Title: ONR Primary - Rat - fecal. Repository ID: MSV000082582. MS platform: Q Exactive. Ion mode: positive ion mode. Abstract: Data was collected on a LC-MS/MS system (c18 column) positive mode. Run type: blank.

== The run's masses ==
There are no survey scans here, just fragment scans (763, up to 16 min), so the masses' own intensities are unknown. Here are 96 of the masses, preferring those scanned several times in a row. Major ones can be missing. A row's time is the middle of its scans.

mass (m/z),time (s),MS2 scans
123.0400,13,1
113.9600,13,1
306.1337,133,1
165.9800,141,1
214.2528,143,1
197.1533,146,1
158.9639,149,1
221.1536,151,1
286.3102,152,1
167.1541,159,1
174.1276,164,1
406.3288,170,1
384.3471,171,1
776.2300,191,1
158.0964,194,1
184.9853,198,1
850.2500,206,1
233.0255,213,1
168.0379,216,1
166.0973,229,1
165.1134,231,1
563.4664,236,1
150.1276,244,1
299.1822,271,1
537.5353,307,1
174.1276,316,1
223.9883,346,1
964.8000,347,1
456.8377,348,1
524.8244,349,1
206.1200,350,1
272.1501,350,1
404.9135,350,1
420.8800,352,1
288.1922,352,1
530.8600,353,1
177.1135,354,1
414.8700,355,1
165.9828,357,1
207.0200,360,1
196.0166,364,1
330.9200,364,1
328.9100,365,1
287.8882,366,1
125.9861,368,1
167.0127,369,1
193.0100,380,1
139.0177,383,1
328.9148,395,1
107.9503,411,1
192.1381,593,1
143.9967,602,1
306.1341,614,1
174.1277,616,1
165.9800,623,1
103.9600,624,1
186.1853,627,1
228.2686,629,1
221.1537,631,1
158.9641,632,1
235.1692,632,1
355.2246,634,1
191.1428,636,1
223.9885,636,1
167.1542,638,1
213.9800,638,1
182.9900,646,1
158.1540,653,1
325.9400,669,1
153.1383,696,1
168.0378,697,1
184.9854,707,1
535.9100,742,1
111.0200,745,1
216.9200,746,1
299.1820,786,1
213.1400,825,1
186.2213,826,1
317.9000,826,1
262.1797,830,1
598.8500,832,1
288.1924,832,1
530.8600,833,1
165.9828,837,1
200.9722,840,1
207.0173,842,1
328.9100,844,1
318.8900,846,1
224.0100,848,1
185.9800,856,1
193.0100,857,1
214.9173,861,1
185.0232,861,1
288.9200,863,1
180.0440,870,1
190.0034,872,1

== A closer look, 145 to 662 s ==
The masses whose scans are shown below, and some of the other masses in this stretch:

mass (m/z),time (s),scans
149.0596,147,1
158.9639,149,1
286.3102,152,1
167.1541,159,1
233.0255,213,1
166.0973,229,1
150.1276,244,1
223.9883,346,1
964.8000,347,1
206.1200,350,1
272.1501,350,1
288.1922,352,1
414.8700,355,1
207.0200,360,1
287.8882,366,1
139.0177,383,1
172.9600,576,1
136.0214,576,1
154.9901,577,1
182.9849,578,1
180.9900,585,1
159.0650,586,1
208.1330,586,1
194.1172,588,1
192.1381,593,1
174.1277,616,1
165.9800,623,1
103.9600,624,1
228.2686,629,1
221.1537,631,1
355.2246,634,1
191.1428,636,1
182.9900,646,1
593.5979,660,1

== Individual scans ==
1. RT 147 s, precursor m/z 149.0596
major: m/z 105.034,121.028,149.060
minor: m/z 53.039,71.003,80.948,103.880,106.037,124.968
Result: Composition C9H9O2+; not identified further. Estimated probability 0.98.
Peak assignments: 149.060 = precursor | 121.028 = C7H5O2+ (loss of C2H4) | 105.034 = C7H5O+ (loss of C2H4O)
Structure candidates, most likely first: 2-Hydroxyethyl benzoate, O=C(OCCO)c1ccccc1 as [M+H-H2O]+: 21% | Vinyl benzoate, C=COC(=O)c1ccccc1 as [M+H]+: 5% | Cinnamic acid, O=C(O)C=Cc1ccccc1 as [M+H]+: 4% | not listed: 70%

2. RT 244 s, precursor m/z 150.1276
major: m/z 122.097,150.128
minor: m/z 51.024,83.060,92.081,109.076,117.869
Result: Composition C10H16N+; not identified further. Estimated probability 1.00.
Peak assignments: 150.128 = precursor | 122.097 = C8H12N+ (loss of C2H4) | 51.024 = C4H3+ (loss of C6H13N)

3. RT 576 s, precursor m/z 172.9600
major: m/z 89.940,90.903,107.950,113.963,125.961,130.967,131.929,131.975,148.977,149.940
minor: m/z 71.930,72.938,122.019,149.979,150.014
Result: Reads as inorganic or metal-containing ion. Estimated probability 0.80.

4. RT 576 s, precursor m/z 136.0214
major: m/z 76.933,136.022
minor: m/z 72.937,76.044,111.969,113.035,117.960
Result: Reads as inorganic or metal-containing ion. Estimated probability 0.80.

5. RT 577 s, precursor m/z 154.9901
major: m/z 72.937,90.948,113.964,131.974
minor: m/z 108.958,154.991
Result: Reads as inorganic or metal-containing ion. Estimated probability 0.80.

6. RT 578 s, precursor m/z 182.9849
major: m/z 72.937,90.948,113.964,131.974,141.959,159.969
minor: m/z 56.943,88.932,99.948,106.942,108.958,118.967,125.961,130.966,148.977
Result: Reads as inorganic or metal-containing ion. Estimated probability 0.80.

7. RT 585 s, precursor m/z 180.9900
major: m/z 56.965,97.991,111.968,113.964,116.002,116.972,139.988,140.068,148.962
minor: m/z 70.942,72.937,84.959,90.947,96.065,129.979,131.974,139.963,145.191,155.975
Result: Reads as inorganic or metal-containing ion. Estimated probability 0.80.

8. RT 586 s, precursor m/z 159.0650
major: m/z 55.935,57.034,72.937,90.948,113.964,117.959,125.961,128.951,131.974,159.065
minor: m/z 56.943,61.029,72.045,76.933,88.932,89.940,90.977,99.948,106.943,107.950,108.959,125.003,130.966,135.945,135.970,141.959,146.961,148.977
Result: Ion formula probably C7H11O4+. The call may need more than this one scan. Much of the strong signal is not assigned to this ion.

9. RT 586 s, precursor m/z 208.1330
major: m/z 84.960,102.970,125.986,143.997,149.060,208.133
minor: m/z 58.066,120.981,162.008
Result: Ion formula probably C12H18NO2+. Much of the strong signal is not assigned to this ion.

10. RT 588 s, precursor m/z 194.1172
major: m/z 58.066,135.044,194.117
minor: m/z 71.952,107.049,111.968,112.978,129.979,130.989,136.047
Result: [M]+ of C11H16NO2; a weak lead is (4-carboxyphenyl)methyl-trimethylazanium, C[N+](C)(C)Cc1ccc(C(=O)O)cc1 or something close to it. Estimated probability 0.52.
Peak assignments: 194.117 = precursor | 135.044 = C8H7O2+ (loss of C3H9N) | 107.049 = C7H7O+ (loss of C4H9NO) | 58.066 = C3H8N+
Structure candidates for C11H16NO2 [M]+, most likely first: (4-carboxyphenyl)methyl-trimethylazanium, C[N+](C)(C)Cc1ccc(C(=O)O)cc1: 35% | (3-carboxyphenyl)methyl-trimethylazanium, C[N+](C)(C)Cc1cccc(C(=O)O)c1: 6% | not listed: 59%

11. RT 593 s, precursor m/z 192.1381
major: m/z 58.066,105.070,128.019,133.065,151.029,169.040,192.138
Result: Composition C12H18NO+; not identified further. Estimated probability 0.91.
Peak assignments: 192.138 = precursor | 133.065 = C9H9O+ (loss of C3H9N) | 105.070 = C8H9+ (loss of C4H9NO) | 58.066 = C3H8N+

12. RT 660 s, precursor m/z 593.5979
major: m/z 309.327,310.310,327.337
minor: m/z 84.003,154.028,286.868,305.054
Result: Ion C38H77N2O2+, likely [M+H]+ of C38H76N2O2; structure open. Estimated probability 0.98. Class: Fatty Acyls.
Peak assignments: 327.337 = C20H43N2O+ | 310.310 = C20H40NO+ | 309.327 = C20H41N2+
Structure candidates for C38H76N2O2 [M+H]+, most likely first: CCCCCCCCCCCCCCCCCC(=O)NCCNC(=O)CCCCCCCCCCCCCCCCC: 57% | not listed: 43%

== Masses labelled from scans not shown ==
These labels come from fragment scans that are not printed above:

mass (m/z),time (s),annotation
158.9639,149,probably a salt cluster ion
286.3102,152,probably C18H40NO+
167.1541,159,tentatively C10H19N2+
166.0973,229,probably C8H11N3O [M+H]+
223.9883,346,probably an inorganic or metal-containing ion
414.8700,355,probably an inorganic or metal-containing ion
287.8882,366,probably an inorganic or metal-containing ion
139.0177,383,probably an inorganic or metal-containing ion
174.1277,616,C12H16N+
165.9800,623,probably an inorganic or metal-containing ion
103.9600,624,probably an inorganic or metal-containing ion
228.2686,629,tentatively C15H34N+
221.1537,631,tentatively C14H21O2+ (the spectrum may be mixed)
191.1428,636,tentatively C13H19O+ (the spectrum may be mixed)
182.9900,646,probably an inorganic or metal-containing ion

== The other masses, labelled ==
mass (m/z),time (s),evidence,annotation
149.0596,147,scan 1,C9H9O2+
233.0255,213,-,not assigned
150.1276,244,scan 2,C10H16N+
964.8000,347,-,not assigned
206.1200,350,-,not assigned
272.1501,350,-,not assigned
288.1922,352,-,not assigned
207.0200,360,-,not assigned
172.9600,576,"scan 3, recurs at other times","probably an inorganic or metal-containing ion (perhaps background, or a peak's tail)"
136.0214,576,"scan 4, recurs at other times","probably an inorganic or metal-containing ion (perhaps background, or a peak's tail)"
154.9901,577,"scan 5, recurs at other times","probably an inorganic or metal-containing ion (perhaps background, or a peak's tail)"
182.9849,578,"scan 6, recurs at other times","probably an inorganic or metal-containing ion (perhaps background, or a peak's tail)"
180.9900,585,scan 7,probably an inorganic or metal-containing ion
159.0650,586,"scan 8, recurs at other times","tentatively C7H11O4+ (the spectrum may be mixed) (perhaps background, or a peak's tail)"
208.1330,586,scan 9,tentatively C12H18NO2+ (the spectrum may be mixed)
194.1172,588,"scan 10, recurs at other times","tentatively (4-carboxyphenyl)methyl-trimethylazanium or an isomer, C11H16NO2 [M]+, usually a lab contaminant (perhaps background, or a peak's tail)"
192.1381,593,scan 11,C12H18NO+
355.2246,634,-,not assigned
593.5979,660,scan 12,probably C38H76N2O2 [M+H]+